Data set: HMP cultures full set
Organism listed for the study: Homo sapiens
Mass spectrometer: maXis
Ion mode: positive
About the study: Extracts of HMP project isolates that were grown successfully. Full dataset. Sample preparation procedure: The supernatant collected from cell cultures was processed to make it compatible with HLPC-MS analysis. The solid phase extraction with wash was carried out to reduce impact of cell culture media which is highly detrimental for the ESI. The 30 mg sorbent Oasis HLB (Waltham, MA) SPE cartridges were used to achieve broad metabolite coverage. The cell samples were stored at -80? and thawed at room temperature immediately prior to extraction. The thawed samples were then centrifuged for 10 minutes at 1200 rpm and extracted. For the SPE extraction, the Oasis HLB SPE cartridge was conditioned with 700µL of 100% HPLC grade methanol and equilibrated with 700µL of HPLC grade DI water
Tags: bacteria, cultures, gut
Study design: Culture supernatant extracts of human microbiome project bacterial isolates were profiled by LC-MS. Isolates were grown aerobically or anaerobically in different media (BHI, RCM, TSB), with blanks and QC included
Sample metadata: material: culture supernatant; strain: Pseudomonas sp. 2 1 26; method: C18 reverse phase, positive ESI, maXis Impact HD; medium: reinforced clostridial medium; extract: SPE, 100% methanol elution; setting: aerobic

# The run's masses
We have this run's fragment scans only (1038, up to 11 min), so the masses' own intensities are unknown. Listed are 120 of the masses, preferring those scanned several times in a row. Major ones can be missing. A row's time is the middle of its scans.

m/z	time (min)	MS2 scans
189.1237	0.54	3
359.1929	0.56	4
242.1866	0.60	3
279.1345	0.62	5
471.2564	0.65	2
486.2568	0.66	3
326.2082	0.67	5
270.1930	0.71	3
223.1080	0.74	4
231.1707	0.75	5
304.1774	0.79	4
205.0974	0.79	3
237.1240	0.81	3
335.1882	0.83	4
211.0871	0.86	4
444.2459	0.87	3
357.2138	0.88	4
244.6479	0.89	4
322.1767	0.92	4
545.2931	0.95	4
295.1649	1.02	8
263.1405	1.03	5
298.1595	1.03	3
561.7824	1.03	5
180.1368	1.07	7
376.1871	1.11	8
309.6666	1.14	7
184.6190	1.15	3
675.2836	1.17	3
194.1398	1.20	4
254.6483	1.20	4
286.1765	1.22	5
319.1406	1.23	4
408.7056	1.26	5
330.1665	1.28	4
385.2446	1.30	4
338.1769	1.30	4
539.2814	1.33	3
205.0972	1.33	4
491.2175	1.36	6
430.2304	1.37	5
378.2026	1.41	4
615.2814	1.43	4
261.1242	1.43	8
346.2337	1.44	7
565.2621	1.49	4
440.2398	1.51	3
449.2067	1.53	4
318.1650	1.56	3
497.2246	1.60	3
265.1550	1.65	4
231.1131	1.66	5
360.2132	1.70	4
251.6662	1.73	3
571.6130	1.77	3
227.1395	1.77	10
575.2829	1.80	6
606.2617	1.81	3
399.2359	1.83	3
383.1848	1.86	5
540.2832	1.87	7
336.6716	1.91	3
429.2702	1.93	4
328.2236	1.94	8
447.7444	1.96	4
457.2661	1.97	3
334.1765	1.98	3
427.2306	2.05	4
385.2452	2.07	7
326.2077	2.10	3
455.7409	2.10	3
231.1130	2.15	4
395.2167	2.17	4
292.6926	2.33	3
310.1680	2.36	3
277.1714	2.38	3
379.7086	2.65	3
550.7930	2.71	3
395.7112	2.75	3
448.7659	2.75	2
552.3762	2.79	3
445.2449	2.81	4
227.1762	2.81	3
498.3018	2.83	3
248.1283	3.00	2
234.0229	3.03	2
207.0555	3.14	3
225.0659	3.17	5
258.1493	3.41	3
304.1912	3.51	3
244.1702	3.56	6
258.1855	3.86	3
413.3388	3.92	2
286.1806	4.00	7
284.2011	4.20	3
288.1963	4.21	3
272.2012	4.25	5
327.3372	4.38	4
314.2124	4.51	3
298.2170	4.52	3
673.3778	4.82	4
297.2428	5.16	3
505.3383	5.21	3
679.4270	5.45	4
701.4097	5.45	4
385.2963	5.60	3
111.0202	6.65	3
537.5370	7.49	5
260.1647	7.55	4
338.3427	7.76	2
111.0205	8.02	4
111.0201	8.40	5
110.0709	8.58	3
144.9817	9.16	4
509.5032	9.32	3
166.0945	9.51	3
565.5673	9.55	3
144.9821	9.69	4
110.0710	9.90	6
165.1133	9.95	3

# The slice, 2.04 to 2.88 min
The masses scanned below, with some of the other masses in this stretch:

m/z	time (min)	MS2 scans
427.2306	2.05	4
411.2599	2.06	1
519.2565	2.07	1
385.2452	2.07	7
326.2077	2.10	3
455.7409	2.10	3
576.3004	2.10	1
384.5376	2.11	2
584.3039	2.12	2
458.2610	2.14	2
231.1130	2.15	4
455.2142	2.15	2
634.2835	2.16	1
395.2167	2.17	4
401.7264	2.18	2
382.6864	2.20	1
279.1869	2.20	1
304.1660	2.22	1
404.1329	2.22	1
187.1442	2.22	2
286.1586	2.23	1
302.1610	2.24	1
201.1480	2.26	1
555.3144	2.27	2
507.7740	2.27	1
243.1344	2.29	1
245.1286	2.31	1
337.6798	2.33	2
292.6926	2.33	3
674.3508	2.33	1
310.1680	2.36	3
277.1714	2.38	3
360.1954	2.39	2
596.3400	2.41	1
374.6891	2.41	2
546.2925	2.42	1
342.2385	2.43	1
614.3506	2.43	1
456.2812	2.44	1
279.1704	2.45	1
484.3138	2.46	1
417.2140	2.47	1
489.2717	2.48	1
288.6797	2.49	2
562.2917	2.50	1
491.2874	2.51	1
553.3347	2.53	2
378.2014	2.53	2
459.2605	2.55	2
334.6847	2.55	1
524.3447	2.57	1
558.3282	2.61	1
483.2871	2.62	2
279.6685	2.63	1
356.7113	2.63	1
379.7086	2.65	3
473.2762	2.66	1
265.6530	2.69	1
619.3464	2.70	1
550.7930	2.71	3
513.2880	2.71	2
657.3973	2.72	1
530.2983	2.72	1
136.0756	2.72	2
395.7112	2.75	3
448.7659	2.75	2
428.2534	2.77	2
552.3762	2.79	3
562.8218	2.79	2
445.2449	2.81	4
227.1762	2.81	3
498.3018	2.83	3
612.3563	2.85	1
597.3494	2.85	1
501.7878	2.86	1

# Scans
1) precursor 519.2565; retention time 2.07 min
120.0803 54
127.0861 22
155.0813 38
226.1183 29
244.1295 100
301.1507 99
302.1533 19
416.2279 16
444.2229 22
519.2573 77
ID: C24H35N6O7+; most likely C24H34N6O7 as [M+H]+. No structure assigned. (p = 0.97).
Peak assignments:
519.2573 C24H35N6O7+ precursor
444.2229 C22H30N5O5+ (C2H5NO2 lost)
416.2279 C21H30N5O4+
301.1507 C12H21N4O5+
244.1295 C10H18N3O4+
226.1183 C10H16N3O3+
155.0813 C7H11N2O2+
127.0861 C6H11N2O+
Ranked candidates for C24H34N6O7 [M+H]+:
CC(NC(=O)C(N)Cc1ccccc1)C(=O)NCC(=O)N1CCCC1C(=O)NC(C)C(=O)NCC(=O)O (in silico) (0.22)
other (0.78)

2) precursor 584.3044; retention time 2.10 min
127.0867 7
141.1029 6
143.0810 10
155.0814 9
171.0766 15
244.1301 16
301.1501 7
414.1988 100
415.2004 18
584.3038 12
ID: Tentative composition C25H42N7O9+. (p = 0.64).
Peak assignments:
584.3038 C25H42N7O9+ precursor
414.1988 C17H28N5O7+
244.1301 C11H14N7+
171.0766 C7H11N2O3+
155.0814 C7H11N2O2+
143.0810 C6H11N2O2+
141.1029 C7H13N2O+
127.0867 C6H11N2O+

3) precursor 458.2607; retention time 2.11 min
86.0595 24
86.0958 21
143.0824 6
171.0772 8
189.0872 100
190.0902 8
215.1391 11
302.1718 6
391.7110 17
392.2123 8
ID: C20H36N5O7+; most likely C20H35N5O7 as [M+H]+. No structure assigned. (p = 0.92). Likely class: Carboxylic acids and derivatives.
Peak assignments:
215.1391 C10H19N2O3+
189.0872 C7H13N2O4+
171.0772 C7H11N2O3+
143.0824 C6H11N2O2+
86.0958 C5H12N+
86.0595 C4H8NO+

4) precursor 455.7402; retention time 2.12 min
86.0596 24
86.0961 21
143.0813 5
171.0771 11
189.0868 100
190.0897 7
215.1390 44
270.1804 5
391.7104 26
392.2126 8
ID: Low-mass fragments fit 86.0961 C5H12N+, 86.0596 C4H8NO+.

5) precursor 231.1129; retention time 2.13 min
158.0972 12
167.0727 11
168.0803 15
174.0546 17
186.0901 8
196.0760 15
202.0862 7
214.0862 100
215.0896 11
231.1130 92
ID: C13H15N2O2+; most likely C13H14N2O2 as [M+H]+. No structure assigned. (p = 0.96).
Peak assignments:
231.1130 C13H15N2O2+ precursor
214.0862 C13H12NO2+ (NH3 lost)
202.0862 C12H12NO2+ (CH3N lost)
196.0760 C13H10NO+ (H2O + NH3 lost)
174.0546 C10H8NO2+ (C3H7N lost)
168.0803 C12H10N+ (CH5NO2 lost)
167.0727 C12H9N+•
158.0972 C11H12N+ (C2H3NO2 lost)

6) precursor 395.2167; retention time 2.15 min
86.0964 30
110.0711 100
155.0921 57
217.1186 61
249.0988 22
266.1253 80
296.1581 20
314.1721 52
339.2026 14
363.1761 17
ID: Low-mass fragments fit 155.0921 C6H11N4O+, 110.0711 C5H8N3+, 86.0964 C5H12N+.

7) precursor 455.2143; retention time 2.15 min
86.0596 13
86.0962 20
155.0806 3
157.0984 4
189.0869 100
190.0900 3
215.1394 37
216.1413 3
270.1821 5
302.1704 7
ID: Tentative composition C20H31N4O8+. (p = 0.81).
Peak assignments:
302.1704 C13H24N3O5+
215.1394 C10H19N2O3+
189.0869 C7H13N2O4+
86.0962 C5H12N+
86.0596 C4H8NO+

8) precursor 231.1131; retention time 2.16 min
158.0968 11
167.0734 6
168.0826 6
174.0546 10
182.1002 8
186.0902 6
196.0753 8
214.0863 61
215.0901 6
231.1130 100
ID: C13H15N2O2+; most likely C13H14N2O2 as [M+H]+. No structure assigned. (p = 0.73).
Peak assignments:
231.1130 C13H15N2O2+ precursor
214.0863 C13H12NO2+ (NH3 lost)
196.0753 C13H10NO+ (H2O + NH3 lost)
186.0902 C12H12NO+ (CH3NO lost)
174.0546 C10H8NO2+ (C3H7N lost)
158.0968 C11H12N+ (C2H3NO2 lost)

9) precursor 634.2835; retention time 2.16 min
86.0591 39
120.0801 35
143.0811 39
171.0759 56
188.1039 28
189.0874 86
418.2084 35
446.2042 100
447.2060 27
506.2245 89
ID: C28H40N7O10+; most likely C28H39N7O10 as [M+H]+. No structure assigned. (p = 0.92).
Peak assignments:
506.2245 C23H32N5O8+
418.2084 C20H28N5O5+
171.0759 C7H11N2O3+
143.0811 C6H11N2O2+

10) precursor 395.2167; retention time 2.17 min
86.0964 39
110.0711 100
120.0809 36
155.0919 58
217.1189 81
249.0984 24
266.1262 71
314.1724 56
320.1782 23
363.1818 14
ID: Low-mass fragments fit 110.0711 C5H8N3+, 86.0964 C5H12N+.

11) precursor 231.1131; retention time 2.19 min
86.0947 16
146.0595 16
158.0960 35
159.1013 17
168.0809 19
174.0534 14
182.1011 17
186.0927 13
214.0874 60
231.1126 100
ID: Ion formula C13H15N2O2+; adduct and structure open.

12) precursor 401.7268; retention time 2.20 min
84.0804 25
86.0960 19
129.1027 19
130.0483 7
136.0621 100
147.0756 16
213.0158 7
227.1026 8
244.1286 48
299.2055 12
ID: Low-mass fragments fit 136.0621 C5H6N5+, 129.1027 C6H13N2O+, 86.0960 C5H12N+, 84.0804 C5H10N+.

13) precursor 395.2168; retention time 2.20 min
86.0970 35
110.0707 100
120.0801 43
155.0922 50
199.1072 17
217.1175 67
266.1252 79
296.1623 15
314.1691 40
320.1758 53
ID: Low-mass fragments fit 155.0922 C6H11N4O+, 110.0707 C5H8N3+.

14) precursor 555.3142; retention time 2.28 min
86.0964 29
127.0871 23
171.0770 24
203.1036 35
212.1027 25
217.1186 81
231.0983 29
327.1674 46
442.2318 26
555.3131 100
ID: Low-mass fragments fit 127.0871 C6H11N2O+, 86.0964 C5H12N+.

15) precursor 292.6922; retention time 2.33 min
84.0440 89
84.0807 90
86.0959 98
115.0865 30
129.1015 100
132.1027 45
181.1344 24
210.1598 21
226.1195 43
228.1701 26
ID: Low-mass fragments fit 86.0959 C5H12N+, 84.0807 C5H10N+, 84.0440 C4H6NO+.

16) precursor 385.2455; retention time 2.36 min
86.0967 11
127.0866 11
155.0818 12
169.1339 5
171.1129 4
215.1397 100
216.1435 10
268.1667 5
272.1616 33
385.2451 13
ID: C18H33N4O5+; most likely C18H32N4O5 as [M+H]+. No structure assigned. (p = 0.99). Likely class: Polypeptides.
Peak assignments:
385.2451 C18H33N4O5+ precursor
215.1397 C10H19N2O3+
171.1129 C8H15N2O2+
169.1339 C9H17N2O+
155.0818 C7H11N2O2+
127.0866 C6H11N2O+
86.0967 C5H12N+
Ranked candidates for C18H32N4O5 [M+H]+:
CCC(C)C(N)C(=O)NCC(=O)N1CCCC1C(=O)NC(C(=O)O)C(C)C (in silico) (0.11)
CC(C)CC(N)C(=O)NCC(=O)N1CCCC1C(=O)NC(C(=O)O)C(C)C (in silico) (0.11)
other (0.78)

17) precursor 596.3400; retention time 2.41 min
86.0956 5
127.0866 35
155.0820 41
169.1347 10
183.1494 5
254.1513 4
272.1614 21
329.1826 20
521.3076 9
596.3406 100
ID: C27H46N7O8+; most likely C27H45N7O8 as [M+H]+. No structure assigned. (p = 0.75).
Peak assignments:
596.3406 C27H46N7O8+ precursor
521.3076 C25H41N6O6+ (C2H5NO2 lost)
329.1826 C14H25N4O5+
272.1614 C13H18N7+
254.1513 C14H22O4+•
183.1494 C10H19N2O+
155.0820 C7H11N2O2+
127.0866 C6H11N2O+
86.0956 C5H12N+

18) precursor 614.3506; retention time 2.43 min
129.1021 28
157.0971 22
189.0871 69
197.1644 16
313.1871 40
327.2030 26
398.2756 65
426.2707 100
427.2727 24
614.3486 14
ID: C27H48N7O9+; most likely C27H47N7O9 as [M+H]+. No structure assigned. (p = 0.87).
Peak assignments:
614.3486 C27H48N7O9+ precursor
327.2030 C15H27N4O4+
313.1871 C14H25N4O4+
197.1644 C11H21N2O+
189.0871 C7H13N2O4+
157.0971 C7H13N2O2+
129.1021 C6H13N2O+

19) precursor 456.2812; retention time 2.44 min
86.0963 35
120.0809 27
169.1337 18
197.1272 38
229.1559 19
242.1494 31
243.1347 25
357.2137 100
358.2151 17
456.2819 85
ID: C21H38N5O6+; most likely C21H37N5O6 as [M+H]+. No structure assigned. (p = 0.95).
Peak assignments:
456.2819 C21H38N5O6+ precursor
357.2137 C16H29N4O5+ (C5H9NO lost)
243.1347 C11H19N2O4+
242.1494 C11H20N3O3+
197.1272 C8H15N5O+•
169.1337 C9H17N2O+
86.0963 C5H12N+
Ranked candidates for C21H37N5O6 [M+H]+:
CC(C)CC(NC(=O)C(CCC(N)=O)NC(=O)C1CCCN1C(=O)C(N)C(C)C)C(=O)O (in silico) (0.15)
CCC(C)C(NC(=O)C(CCC(N)=O)NC(=O)C1CCCN1C(=O)C(N)C(C)C)C(=O)O (in silico) (0.05)
other (0.80)

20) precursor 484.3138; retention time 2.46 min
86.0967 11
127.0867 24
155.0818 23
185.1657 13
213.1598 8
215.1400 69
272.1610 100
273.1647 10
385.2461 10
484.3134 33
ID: C23H42N5O6+; most likely C23H41N5O6 as [M+H]+. No structure assigned. (p = 0.96).
Peak assignments:
484.3134 C23H42N5O6+ precursor
272.1610 C12H22N3O4+
213.1598 C11H21N2O2+
155.0818 C7H11N2O2+
127.0867 C6H11N2O+
86.0967 C5H12N+
Ranked candidates for C23H41N5O6 [M+H]+:
CC(C)CC(NC(=O)C(N)C(C)C)C(=O)NCC(=O)N1CCCC1C(=O)NC(C(=O)O)C(C)C (0.47)
CCC(C)C(NC(=O)C(N)C(C)C)C(=O)NCC(=O)N1CCCC1C(=O)NC(C(=O)O)C(C)C (in silico) (0.04)
CCC(C)C(N)C(=O)NC(C(=O)NCC(=O)N1CCCC1C(=O)NC(C(=O)O)C(C)C)C(C)C (in silico) (0.04)
other (0.45)

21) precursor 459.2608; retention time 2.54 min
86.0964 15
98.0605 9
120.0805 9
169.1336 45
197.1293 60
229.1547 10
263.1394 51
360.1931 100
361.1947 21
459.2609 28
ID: C24H35N4O5+; most likely C24H34N4O5 as [M+H]+. No structure assigned. (p = 0.97). Likely class: Polypeptides.
Peak assignments:
459.2609 C24H35N4O5+ precursor
263.1394 C14H19N2O3+
229.1547 C11H21N2O3+
197.1293 C10H17N2O2+
169.1336 C9H17N2O+
98.0605 C5H8NO+
86.0964 C5H12N+
Ranked candidates for C24H34N4O5 [M+H]+:
CC(C)C(N)C(=O)N1CCCC1C(=O)N1CCCC1C(=O)NC(Cc1ccccc1)C(=O)O (in silico) (0.23)
other (0.77)

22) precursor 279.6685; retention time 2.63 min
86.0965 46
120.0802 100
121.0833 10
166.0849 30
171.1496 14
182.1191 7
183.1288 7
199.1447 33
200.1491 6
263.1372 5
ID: Unknown.

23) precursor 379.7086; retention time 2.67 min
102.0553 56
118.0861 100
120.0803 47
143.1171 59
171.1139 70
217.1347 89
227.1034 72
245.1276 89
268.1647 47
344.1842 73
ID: Low-mass fragments fit 118.0861 C5H12NO2+, 102.0553 C4H8NO2+.

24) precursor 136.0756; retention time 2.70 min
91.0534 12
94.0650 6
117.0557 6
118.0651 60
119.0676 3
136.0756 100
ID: Ion formula C8H10NO+; adduct and structure open. (p = 1.00). Likely class: Organooxygen compounds.
Peak assignments:
136.0756 C8H10NO+ precursor
118.0651 C8H8N+ (H2O lost)
94.0650 C6H8N+ (C2H2O lost)
91.0534 C7H7+ (CH3NO lost)

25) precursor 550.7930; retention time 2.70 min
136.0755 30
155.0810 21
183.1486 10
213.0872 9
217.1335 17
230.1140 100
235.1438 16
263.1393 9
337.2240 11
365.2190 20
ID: Low-mass fragments fit 155.0810 C7H11N2O2+, 136.0755 C8H10NO+.

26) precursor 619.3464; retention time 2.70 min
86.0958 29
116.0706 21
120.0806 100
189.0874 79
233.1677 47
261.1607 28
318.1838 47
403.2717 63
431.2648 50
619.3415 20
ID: Low-mass fragments fit 116.0706 C5H10NO2+.

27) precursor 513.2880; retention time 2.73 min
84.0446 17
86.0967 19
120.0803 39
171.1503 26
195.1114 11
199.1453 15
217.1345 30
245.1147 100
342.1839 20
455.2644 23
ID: Low-mass fragments fit 86.0967 C5H12N+, 84.0446 C4H6NO+.

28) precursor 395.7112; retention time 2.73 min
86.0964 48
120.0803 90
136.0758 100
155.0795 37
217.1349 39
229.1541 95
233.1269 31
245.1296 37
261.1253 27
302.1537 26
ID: Low-mass fragments fit 136.0758 C8H10NO+, 86.0964 C5H12N+.

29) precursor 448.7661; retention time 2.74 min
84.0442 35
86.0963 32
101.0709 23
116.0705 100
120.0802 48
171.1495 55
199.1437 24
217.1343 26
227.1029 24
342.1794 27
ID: Low-mass fragments fit 171.1495 C9H19N2O+, 116.0705 C5H10NO2+, 101.0709 C4H9N2O+, 86.0963 C5H12N+, 84.0442 C4H6NO+.

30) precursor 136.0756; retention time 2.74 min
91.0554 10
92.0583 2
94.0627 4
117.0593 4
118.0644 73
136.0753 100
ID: Tentative composition C8H10NO+. This spectrum alone may not be enough to confirm it. (p = 0.58).
Peak assignments:
136.0753 C8H10NO+ precursor
118.0644 C8H8N+ (H2O lost)

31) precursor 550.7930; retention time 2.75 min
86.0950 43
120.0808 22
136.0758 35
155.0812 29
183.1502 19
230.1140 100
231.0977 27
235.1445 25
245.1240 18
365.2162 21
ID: Low-mass fragments fit 155.0812 C7H11N2O2+, 136.0758 C8H10NO+.

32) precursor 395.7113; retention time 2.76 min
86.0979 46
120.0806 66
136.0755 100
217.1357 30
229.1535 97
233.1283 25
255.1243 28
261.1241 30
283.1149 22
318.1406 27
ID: Low-mass fragments fit 136.0755 C8H10NO+.

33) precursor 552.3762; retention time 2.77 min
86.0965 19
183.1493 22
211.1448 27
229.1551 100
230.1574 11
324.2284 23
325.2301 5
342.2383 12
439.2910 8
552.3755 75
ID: C28H50N5O6+; most likely C28H49N5O6 as [M+H]+. No structure assigned. (p = 0.98). Likely class: Carboxylic acids and derivatives.
Peak assignments:
552.3755 C28H50N5O6+ precursor
439.2910 C22H39N4O5+
342.2383 C17H32N3O4+
324.2284 C17H30N3O3+
229.1551 C11H21N2O3+
211.1448 C11H19N2O2+
183.1493 C10H19N2O+
86.0965 C5H12N+
Ranked candidates for C28H49N5O6 [M+H]+:
CC(C)CC(N)C(=O)N1CCCC1C(=O)NC(CC(C)C)C(=O)N1CCCC1C(=O)NC(CC(C)C)C(=O)O (0.33)
CCC(C)C(N)C(=O)N1CCCC1C(=O)NC(C(=O)N1CCCC1C(=O)NC(C(=O)O)C(C)CC)C(C)CC (in silico) (0.10)
other (0.57)

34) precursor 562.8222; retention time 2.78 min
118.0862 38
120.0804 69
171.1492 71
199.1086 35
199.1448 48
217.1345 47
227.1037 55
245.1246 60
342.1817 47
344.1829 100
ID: Low-mass fragments fit 171.1492 C9H19N2O+, 118.0862 C5H12NO2+.

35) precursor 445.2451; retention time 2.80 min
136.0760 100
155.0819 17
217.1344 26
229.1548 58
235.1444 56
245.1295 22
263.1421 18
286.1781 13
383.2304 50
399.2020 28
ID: Precursor loses C2H6O to 399.2020. Low-mass fragments fit 155.0819 C7H11N2O2+, 136.0760 C8H10NO+.

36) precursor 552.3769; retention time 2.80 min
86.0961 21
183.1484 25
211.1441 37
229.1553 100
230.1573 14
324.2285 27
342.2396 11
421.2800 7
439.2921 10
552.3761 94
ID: C28H50N5O6+; most likely C28H49N5O6 as [M+H]+. No structure assigned. (p = 0.96).
Peak assignments:
552.3761 C28H50N5O6+ precursor
439.2921 C22H39N4O5+
421.2800 C22H37N4O4+
324.2285 C17H30N3O3+
229.1553 C11H21N2O3+
211.1441 C11H19N2O2+
183.1484 C10H19N2O+
86.0961 C5H12N+
Ranked candidates for C28H49N5O6 [M+H]+:
CC(C)CC(N)C(=O)N1CCCC1C(=O)NC(CC(C)C)C(=O)N1CCCC1C(=O)NC(CC(C)C)C(=O)O (0.33)
CCC(C)C(N)C(=O)N1CCCC1C(=O)NC(C(=O)N1CCCC1C(=O)NC(C(=O)O)C(C)CC)C(C)CC (in silico) (0.10)
other (0.57)

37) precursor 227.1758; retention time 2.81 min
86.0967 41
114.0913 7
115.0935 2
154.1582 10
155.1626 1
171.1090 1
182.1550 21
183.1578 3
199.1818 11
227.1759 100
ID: C12H23N2O2+; most likely C12H22N2O2 as [M+H]+. No structure assigned. (p = 0.91). Likely class: Carboxylic acids and derivatives. This scan alone may not settle the call.
Peak assignments:
227.1759 C12H23N2O2+ precursor
154.1582 C10H20N+ (C2H3NO2 lost)
114.0913 C6H12NO+
86.0967 C5H12N+
Ranked candidates for C12H22N2O2 [M+H]+:
Cyclo(L-leucyl-leucyl), CC(C)CC1NC(=O)C(CC(C)C)NC1=O (0.30)
Cyclo-(Leu-Ile), CCC(C)C1N=C(O)C(CC(C)C)N=C1O (0.09)
cyclo(L-isoleucyl-isoleucyl), CCC(C)C1NC(=O)C(C(C)CC)NC1=O (0.05)
other (0.56)

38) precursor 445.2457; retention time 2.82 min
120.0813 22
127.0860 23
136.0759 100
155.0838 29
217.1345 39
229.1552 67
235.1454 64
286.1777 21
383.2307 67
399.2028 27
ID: Precursor loses C2H6O to 399.2028. Low-mass fragments fit 136.0759 C8H10NO+.

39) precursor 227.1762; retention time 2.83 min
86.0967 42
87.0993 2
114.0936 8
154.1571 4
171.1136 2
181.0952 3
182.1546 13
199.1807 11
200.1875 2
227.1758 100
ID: C12H23N2O2+; most likely C12H22N2O2 as [M+H]+. No structure assigned. This scan alone may not settle the call. (p = 0.91).
Peak assignments:
227.1758 C12H23N2O2+ precursor
199.1807 C11H23N2O+ (CO lost)
182.1546 C11H20NO+ (CH3NO lost)
171.1136 C8H15N2O2+ (C4H8 lost)
86.0967 C5H12N+
Ranked candidates for C12H22N2O2 [M+H]+:
Cyclo(L-leucyl-leucyl), CC(C)CC1NC(=O)C(CC(C)C)NC1=O (0.30)
Cyclo-(Leu-Ile), CCC(C)C1N=C(O)C(CC(C)C)N=C1O (0.09)
cyclo(L-isoleucyl-isoleucyl), CCC(C)C1NC(=O)C(C(C)CC)NC1=O (0.05)
other (0.56)

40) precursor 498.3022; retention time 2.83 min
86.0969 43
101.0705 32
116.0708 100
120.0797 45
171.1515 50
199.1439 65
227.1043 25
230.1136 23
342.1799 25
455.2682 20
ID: Low-mass fragments fit 116.0708 C5H10NO2+, 101.0705 C4H9N2O+, 86.0969 C5H12N+.

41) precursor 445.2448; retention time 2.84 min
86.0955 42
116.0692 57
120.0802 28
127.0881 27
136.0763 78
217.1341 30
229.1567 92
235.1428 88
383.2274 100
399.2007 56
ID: Unassigned.

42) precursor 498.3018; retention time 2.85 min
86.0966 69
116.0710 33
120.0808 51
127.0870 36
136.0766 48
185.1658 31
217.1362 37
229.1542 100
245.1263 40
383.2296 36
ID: Low-mass fragments fit 127.0870 C6H11N2O+, 116.0710 C5H10NO2+, 86.0966 C5H12N+.

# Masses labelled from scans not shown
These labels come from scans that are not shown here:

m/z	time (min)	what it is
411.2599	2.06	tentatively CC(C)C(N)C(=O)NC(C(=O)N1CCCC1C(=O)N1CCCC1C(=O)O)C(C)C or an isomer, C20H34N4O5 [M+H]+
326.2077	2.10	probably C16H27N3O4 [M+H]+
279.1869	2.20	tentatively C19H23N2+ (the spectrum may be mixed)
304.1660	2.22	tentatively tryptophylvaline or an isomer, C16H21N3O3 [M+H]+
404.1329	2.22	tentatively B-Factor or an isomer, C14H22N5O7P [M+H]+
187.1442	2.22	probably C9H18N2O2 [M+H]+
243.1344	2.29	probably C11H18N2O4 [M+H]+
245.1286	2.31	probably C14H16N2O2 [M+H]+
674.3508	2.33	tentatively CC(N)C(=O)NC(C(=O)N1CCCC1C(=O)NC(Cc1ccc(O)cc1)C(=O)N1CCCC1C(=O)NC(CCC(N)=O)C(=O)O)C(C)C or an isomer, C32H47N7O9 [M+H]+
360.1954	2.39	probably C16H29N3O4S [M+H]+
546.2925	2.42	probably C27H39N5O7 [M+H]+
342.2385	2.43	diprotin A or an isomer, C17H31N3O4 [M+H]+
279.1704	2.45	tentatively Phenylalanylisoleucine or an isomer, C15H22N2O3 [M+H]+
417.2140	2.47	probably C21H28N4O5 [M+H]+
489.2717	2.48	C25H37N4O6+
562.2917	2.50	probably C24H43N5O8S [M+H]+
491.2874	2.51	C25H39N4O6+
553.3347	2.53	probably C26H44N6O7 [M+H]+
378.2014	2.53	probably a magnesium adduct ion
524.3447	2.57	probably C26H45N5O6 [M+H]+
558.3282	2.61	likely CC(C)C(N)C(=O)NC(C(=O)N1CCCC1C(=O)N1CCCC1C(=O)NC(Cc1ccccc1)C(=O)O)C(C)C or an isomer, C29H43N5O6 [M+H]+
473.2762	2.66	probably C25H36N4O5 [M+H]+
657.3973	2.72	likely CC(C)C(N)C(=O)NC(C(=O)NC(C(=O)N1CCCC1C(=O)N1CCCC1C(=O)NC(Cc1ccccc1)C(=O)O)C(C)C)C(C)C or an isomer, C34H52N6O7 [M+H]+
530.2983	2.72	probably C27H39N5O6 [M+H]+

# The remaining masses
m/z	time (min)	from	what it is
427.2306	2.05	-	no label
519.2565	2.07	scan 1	probably C24H34N6O7 [M+H]+
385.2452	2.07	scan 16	probably C18H32N4O5 [M+H]+
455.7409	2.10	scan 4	no label
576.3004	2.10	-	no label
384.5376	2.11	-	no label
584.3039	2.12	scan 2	tentatively C25H42N7O9+
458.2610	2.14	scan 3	probably C20H35N5O7 [M+H]+
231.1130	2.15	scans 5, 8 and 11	probably C13H14N2O2 [M+H]+
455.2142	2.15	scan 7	tentatively C20H31N4O8+
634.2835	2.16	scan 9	probably C28H39N7O10 [M+H]+
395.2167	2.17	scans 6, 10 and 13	no label
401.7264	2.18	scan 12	no label
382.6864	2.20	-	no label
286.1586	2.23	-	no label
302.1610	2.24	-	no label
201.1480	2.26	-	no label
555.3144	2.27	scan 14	no label
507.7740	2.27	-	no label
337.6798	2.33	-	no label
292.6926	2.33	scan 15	no label
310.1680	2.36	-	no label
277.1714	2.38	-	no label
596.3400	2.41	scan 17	probably C27H45N7O8 [M+H]+
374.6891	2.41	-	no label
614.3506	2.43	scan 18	probably C27H47N7O9 [M+H]+
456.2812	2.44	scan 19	probably C21H37N5O6 [M+H]+
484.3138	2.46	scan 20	probably C23H41N5O6 [M+H]+
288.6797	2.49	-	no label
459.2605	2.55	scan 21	probably C24H34N4O5 [M+H]+
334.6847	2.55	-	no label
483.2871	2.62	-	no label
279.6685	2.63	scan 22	no label
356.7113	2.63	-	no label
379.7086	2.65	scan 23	no label
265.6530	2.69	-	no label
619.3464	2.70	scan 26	no label
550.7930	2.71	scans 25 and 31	no label
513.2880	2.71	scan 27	no label
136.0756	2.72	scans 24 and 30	C8H10NO+
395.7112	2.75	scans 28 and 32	no label
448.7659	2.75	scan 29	no label
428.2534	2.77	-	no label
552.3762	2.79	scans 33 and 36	probably C28H49N5O6 [M+H]+
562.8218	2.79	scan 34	no label
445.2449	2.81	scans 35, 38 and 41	no label
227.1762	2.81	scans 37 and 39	probably C12H22N2O2 [M+H]+
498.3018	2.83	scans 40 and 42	no label
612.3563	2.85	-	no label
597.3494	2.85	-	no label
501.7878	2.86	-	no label